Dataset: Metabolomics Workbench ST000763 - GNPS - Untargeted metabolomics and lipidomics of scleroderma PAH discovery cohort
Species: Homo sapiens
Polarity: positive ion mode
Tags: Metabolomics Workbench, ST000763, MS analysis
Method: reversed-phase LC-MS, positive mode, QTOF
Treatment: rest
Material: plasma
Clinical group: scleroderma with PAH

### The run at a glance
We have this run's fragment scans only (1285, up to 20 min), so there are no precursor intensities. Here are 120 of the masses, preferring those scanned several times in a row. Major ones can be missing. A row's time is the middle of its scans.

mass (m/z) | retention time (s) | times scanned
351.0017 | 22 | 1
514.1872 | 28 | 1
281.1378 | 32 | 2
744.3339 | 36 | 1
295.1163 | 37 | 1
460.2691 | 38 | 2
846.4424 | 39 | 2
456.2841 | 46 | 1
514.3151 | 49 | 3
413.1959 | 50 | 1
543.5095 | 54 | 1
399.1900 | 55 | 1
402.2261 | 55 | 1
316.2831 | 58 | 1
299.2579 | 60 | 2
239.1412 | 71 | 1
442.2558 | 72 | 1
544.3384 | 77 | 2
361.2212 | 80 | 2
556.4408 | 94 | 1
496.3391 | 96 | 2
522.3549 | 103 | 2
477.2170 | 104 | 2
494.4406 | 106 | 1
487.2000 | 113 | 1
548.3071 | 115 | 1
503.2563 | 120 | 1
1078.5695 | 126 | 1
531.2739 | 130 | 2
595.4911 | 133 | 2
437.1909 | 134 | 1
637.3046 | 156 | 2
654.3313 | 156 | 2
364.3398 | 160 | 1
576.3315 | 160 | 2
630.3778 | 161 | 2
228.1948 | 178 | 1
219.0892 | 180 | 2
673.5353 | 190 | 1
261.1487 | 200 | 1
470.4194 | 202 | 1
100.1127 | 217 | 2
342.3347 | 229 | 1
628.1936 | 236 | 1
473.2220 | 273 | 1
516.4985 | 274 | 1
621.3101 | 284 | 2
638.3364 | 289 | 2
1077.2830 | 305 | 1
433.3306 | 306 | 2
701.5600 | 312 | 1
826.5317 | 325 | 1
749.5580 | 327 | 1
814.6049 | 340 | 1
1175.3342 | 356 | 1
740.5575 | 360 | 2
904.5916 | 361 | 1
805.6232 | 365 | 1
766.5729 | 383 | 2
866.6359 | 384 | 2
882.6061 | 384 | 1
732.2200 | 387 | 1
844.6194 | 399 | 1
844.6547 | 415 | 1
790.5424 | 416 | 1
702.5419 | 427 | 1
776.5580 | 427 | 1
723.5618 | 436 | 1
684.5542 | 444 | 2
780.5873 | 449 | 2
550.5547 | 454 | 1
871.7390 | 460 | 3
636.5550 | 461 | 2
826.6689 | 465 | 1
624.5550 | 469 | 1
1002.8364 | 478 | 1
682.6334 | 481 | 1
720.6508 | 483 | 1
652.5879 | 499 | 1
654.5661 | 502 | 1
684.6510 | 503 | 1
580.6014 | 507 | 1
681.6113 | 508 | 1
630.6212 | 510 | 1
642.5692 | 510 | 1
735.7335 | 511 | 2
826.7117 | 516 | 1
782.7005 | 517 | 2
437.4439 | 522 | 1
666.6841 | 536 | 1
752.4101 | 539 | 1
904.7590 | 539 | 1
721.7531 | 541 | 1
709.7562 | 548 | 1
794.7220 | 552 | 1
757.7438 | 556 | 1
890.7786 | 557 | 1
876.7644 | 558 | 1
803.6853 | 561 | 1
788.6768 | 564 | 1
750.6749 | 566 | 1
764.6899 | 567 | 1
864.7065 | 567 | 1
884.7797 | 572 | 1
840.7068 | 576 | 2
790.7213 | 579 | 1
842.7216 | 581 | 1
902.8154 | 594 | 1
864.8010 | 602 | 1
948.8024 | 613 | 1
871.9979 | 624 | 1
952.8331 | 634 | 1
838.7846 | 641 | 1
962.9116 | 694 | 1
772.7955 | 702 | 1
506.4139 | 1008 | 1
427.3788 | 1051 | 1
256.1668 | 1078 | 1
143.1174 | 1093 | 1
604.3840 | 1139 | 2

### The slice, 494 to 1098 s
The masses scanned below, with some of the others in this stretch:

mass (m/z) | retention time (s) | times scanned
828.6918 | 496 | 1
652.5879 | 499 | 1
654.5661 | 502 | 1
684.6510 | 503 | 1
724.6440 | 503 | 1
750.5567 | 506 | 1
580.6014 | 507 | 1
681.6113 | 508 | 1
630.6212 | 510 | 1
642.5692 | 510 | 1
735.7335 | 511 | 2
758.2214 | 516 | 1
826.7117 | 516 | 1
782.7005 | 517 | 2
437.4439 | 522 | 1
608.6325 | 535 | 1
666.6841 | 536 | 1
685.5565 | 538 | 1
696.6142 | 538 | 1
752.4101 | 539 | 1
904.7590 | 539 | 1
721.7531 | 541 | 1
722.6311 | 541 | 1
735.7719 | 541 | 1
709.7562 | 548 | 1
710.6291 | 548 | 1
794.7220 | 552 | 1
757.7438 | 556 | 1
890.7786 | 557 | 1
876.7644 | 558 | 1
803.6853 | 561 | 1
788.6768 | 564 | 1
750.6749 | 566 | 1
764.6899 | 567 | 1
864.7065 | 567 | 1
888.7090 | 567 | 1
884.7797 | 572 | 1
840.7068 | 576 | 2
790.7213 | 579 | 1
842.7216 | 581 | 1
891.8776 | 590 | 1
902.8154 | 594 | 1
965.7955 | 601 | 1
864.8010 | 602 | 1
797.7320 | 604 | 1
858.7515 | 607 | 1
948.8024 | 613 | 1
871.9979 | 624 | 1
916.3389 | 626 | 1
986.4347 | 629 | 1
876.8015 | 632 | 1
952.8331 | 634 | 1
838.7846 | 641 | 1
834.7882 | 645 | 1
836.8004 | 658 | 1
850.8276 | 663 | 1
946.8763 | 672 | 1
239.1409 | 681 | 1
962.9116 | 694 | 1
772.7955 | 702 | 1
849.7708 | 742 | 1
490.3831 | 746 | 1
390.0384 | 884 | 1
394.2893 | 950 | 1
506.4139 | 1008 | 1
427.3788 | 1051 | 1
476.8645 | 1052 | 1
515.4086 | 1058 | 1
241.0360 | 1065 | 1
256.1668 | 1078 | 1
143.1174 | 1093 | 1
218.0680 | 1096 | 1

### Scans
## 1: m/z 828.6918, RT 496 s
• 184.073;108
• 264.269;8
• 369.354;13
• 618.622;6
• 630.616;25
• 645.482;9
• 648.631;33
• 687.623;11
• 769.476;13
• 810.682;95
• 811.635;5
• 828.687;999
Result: Mass differences fit H2O to 810.682, C6H12O6 to 648.631.

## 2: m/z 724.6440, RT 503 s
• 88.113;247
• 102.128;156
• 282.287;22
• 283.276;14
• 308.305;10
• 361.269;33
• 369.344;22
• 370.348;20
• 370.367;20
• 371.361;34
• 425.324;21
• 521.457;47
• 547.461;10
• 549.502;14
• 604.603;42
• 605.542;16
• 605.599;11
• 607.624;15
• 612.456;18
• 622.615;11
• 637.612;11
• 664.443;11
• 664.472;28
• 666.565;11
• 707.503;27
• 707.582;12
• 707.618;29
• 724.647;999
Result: Mass differences fit NH3 to 707.618. By mass alone: 102.128 C6H16N+.

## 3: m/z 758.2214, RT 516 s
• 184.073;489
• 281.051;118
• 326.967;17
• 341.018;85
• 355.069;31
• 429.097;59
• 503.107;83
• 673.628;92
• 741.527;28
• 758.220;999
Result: Likely siloxane background ion. This scan alone may not settle the call. Confidence 0.93.

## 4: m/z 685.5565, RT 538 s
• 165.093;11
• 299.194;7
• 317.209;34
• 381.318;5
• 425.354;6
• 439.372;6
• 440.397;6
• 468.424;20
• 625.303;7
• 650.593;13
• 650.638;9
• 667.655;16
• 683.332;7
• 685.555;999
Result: Ion formula probably C45H74NaO3+. Another ion of the same compound would help confirm this.

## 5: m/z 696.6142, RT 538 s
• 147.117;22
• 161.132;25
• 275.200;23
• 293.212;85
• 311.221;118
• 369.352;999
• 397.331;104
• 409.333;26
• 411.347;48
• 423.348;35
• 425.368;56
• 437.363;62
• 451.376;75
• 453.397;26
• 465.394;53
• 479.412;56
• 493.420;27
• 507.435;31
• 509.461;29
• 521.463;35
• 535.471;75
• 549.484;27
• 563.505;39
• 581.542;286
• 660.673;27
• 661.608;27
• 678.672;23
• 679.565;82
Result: Ion C42H82NO6+, likely [M+NH4]+ of C42H78O6; structure open. Confidence 0.86. Class: Glycerolipids. This scan alone may not settle the call.
Peak formulas, by exact mass: 293.212 C18H29O3+; 311.221 C18H31O4+; 369.352 C27H45+; 397.331 C24H45O4+; 411.347 C25H47O4+; 437.363 C27H49O4+; 451.376 C28H51O4+; 465.394 C29H53O4+; 479.412 C30H55O4+; 535.471 C34H63O4+

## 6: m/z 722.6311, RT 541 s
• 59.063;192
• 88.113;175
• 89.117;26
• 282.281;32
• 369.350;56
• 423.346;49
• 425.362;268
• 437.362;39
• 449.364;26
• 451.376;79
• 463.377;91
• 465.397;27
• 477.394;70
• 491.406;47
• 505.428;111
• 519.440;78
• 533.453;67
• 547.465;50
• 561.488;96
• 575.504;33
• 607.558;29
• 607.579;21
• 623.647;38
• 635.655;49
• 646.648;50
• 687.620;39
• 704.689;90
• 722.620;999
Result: Ion formula probably C44H84NO6+. Confidence 0.76. Class: Glycerolipids.
Peak formulas, by exact mass: 369.350 C27H45+; 423.346 C26H47O4+; 425.362 C26H49O4+; 437.362 C27H49O4+; 449.364 C28H49O4+; 451.376 C28H51O4+; 463.377 C29H51O4+; 477.394 C30H53O4+; 519.440 C33H59O4+; 533.453 C34H61O4+; 561.488 C36H65O4+; 575.504 C37H67O4+; 607.579 C43H75O+; 687.620 C44H81NO4+•

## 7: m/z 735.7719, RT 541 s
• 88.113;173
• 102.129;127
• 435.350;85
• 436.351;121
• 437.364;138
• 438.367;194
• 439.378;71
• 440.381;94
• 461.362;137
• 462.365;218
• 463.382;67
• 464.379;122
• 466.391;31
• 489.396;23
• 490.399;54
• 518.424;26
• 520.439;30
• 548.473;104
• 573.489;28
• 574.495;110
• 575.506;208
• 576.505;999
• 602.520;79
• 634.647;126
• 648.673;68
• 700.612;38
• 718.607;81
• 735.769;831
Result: By mass alone: 102.129 C6H16N+, 88.113 C5H14N+.

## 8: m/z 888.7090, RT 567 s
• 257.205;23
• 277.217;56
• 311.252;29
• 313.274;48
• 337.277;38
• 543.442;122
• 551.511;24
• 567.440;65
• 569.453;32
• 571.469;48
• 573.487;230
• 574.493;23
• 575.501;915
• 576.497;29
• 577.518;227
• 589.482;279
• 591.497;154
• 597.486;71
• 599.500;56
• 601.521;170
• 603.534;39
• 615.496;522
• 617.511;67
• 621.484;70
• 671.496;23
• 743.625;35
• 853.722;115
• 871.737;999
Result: Composition C57H94NO6+; not identified further. Confidence 0.98. Class: Glycerolipids.
Peak formulas, by exact mass: 277.217 C18H29O2+; 313.274 C19H37O3+; 543.442 C35H59O4+; 567.440 C37H59O4+; 571.469 C37H63O4+; 573.487 C37H65O4+; 575.501 C37H67O4+; 577.518 C37H69O4+; 589.482 C37H65O5+; 591.497 C37H67O5+; 597.486 C39H65O4+; 599.500 C39H67O4+; 601.521 C39H69O4+; 615.496 C39H67O5+; 617.511 C39H69O5+; 621.484 C41H65O4+

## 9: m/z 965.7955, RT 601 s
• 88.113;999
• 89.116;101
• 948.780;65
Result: Ion formula probably C65H105O5+.

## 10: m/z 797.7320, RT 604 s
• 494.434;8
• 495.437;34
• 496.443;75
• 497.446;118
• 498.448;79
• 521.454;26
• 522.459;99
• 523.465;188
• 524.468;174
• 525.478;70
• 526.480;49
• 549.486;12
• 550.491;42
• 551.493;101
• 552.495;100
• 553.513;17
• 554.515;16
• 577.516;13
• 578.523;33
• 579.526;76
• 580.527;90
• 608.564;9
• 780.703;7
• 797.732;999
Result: Ion formula probably C48H97N2O6+. Another ion of the same compound would help confirm this. Confidence 0.63.
Peak formulas, by exact mass: 521.454 C28H61N2O6+; 524.468 C32H62NO4+; 526.480 C32H64NO4+; 549.486 C30H65N2O6+; 552.495 C34H66NO4+; 554.515 C34H68NO4+; 577.516 C32H69N2O6+; 580.527 C36H70NO4+; 608.564 C38H74NO4+; 797.732 precursor

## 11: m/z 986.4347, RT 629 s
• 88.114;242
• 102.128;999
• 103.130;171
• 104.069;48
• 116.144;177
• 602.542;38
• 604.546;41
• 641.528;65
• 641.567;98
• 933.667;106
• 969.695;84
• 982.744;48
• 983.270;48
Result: By mass alone: 116.144 C7H18N+, 102.128 C6H16N+.

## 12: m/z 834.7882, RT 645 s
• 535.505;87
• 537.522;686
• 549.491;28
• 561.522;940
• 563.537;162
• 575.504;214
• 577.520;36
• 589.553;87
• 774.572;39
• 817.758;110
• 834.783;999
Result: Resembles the [M+NH4]+ spectrum of TG O-50:1 (m/z 836.8066); the precursor differs by -H2. That gives C53H100O5 ([M+NH4]+). Reads as two fewer hydrogens (one more ring or double bond). The link is tentative.
Peak formulas, by exact mass: 537.522 C35H69O3+; 561.522 C37H69O3+; 563.537 C37H71O3+; 577.520 C37H69O4+; 834.783 precursor

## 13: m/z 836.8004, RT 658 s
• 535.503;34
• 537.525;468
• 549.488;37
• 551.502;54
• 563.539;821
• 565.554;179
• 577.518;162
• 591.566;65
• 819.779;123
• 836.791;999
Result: [M+NH4]+ of TG O-50:1, C53H102O5; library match, given at the level the spectrum supports. (ether triacylglycerol).
Peak formulas, by exact mass: 537.525 C35H69O3+; 551.502 C35H67O4+; 563.539 C37H71O3+; 565.554 C37H73O3+; 819.779 C53H103O5+

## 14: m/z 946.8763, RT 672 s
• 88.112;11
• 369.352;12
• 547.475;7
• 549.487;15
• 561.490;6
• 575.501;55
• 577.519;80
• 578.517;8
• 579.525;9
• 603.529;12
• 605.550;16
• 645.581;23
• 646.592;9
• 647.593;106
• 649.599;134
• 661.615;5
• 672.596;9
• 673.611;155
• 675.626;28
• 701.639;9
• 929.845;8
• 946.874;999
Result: The ion is best explained as C60H116NO6+.
Peak formulas, by exact mass: 88.112 C5H14N+; 369.352 C27H45+; 547.475 C35H63O4+; 549.487 C35H65O4+; 575.501 C37H67O4+; 577.519 C37H69O4+; 578.517 C36H68NO4+; 605.550 C39H73O4+; 645.581 C42H77O4+; 673.611 C44H81O4+; 675.626 C44H83O4+; 946.874 precursor

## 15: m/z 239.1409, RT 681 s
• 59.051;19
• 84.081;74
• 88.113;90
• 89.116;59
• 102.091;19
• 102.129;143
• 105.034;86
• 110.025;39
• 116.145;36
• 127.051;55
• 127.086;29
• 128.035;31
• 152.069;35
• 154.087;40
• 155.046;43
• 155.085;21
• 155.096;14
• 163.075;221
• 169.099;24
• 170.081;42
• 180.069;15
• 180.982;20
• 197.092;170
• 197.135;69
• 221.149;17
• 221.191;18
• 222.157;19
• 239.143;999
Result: By mass alone: 155.085 C12H11+, 154.087 C8H12NO2+, 128.035 C5H6NO3+, 110.025 C5H4NO2+, 88.113 C5H14N+, 84.081 C5H10N+. Possible markers: 84.081 (lysine or pipecolate immonium).

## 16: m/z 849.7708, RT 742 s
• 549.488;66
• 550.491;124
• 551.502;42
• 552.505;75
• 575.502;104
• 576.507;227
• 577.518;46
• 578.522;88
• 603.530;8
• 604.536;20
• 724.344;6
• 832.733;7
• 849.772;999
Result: Ion formula probably C53H102NO6+. What was isolated is the M+1 isotope of that ion.

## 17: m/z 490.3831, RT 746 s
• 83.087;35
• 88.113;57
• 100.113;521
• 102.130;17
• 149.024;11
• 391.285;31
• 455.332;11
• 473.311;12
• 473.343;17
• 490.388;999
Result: By mass alone: 100.113 C6H14N+, 88.113 C5H14N+.

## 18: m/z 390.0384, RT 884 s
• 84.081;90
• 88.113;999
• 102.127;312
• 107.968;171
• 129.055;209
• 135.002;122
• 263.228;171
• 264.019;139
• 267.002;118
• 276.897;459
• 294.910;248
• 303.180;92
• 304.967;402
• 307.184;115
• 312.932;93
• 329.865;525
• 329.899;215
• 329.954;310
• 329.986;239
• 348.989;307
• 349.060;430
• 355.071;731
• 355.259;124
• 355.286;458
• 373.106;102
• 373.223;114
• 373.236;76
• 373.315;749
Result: By mass alone: 129.055 C6H9O3+, 102.127 C6H16N+, 84.081 C5H10N+.

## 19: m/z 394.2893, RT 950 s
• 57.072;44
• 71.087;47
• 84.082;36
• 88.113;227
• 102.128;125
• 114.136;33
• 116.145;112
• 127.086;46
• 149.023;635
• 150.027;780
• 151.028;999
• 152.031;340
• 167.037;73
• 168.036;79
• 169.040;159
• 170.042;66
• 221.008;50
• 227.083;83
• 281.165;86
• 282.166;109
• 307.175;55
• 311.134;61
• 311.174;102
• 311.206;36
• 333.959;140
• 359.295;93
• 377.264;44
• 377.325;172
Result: By mass alone: 102.128 C6H16N+, 88.113 C5H14N+.

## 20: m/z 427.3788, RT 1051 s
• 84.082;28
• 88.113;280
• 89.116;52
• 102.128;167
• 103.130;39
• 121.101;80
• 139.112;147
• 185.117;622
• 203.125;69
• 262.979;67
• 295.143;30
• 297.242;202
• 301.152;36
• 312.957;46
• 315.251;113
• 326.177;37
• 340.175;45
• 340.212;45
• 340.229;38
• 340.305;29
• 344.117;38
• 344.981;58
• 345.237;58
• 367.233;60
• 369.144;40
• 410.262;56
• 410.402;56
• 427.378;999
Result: Ion C26H51O4+, likely [M+H]+ of C26H50O4; structure open. Confidence 0.93. Class: Fatty Acyls.
Peak formulas, by exact mass: 121.101 C9H13+; 139.112 C9H15O+; 185.117 C10H17O3+; 297.242 C18H33O3+; 315.251 C18H35O4+; 427.378 precursor

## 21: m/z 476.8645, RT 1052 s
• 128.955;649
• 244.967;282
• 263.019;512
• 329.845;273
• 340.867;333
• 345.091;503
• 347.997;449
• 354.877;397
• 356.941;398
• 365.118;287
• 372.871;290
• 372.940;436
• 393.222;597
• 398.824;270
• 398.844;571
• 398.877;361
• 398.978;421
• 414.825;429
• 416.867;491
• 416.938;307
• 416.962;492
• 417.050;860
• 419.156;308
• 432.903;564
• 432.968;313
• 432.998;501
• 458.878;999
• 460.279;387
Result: Likely inorganic or metal-containing ion. Confidence 0.65.

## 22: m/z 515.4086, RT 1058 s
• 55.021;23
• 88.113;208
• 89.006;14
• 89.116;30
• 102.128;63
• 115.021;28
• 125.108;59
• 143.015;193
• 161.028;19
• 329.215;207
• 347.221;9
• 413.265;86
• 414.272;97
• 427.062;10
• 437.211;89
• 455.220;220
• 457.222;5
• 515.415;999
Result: By mass alone: 125.108 C7H13N2+, 102.128 C6H16N+, 88.113 C5H14N+.

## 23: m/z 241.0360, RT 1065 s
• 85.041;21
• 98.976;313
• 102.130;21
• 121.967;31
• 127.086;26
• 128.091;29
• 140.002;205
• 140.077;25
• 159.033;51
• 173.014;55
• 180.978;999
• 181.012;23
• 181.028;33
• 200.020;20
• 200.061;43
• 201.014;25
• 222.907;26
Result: Likely metal adduct ion. Confidence 0.53.

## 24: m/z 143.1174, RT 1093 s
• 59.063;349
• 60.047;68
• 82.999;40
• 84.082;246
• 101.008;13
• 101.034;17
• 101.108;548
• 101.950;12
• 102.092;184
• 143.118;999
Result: Composition C7H15N2O+; not identified further. Confidence 0.97.
Peak formulas, by exact mass: 101.108 C5H13N2+; 102.092 C5H12NO+; 143.118 precursor

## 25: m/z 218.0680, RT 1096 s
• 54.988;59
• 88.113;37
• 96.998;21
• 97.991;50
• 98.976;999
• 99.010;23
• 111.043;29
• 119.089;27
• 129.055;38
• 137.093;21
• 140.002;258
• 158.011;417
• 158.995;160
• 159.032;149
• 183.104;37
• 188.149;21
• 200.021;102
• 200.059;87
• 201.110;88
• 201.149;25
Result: Reads as calcium adduct ion (CaC7H16NO4+). Confidence 0.62.

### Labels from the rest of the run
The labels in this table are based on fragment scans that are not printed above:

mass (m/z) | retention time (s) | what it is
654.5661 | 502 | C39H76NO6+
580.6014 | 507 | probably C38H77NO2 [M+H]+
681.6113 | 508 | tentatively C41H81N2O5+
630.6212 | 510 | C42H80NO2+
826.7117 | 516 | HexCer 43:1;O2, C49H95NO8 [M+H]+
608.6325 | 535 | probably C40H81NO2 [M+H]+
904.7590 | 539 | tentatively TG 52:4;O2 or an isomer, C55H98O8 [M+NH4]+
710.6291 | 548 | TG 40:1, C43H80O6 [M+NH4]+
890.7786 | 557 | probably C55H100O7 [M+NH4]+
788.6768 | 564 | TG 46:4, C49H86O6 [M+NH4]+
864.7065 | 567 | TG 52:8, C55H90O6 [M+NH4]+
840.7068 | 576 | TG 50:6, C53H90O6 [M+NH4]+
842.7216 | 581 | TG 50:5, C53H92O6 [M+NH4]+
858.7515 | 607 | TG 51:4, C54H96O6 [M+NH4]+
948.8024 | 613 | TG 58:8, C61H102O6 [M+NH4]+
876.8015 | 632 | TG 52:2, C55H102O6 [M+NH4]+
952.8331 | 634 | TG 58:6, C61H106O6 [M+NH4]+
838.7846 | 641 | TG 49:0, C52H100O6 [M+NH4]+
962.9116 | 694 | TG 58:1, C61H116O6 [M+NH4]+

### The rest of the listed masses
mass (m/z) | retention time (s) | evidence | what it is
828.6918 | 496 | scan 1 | unknown
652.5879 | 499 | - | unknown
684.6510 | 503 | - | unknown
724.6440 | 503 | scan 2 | unknown
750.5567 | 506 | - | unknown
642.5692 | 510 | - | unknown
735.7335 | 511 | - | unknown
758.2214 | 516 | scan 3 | probably a siloxane background ion
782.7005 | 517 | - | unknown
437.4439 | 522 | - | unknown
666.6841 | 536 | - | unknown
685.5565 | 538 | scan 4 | tentatively C45H74NaO3+
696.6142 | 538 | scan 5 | probably C42H78O6 [M+NH4]+
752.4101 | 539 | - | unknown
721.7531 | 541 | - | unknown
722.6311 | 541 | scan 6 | tentatively C44H84NO6+
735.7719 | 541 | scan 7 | unknown
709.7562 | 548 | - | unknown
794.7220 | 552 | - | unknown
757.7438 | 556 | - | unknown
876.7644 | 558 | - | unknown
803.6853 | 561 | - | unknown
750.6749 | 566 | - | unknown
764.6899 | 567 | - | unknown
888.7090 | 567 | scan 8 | C57H94NO6+
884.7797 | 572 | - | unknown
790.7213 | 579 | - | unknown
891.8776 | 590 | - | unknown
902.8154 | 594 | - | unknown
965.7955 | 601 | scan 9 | tentatively C65H105O5+
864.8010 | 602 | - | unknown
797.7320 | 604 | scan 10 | tentatively C48H97N2O6+
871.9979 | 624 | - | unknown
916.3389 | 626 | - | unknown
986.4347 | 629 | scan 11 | unknown
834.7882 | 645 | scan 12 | probably C53H100O5 [M+NH4]+
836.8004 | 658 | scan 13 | putatively TG O-50:1, C53H102O5 [M+NH4]+
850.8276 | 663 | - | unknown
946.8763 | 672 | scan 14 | C60H116NO6+
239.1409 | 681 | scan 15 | unknown
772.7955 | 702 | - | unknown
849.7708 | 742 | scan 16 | perhaps an isotope peak of C53H102NO6+
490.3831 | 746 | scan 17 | unknown
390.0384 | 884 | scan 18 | unknown
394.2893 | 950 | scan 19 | unknown
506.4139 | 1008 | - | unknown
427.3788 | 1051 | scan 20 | probably C26H50O4 [M+H]+
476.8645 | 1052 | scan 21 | probably an inorganic or metal-containing ion
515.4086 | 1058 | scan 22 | unknown
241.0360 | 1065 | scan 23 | probably a metal adduct ion
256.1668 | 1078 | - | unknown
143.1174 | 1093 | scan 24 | C7H15N2O+
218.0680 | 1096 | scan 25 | probably a calcium adduct ion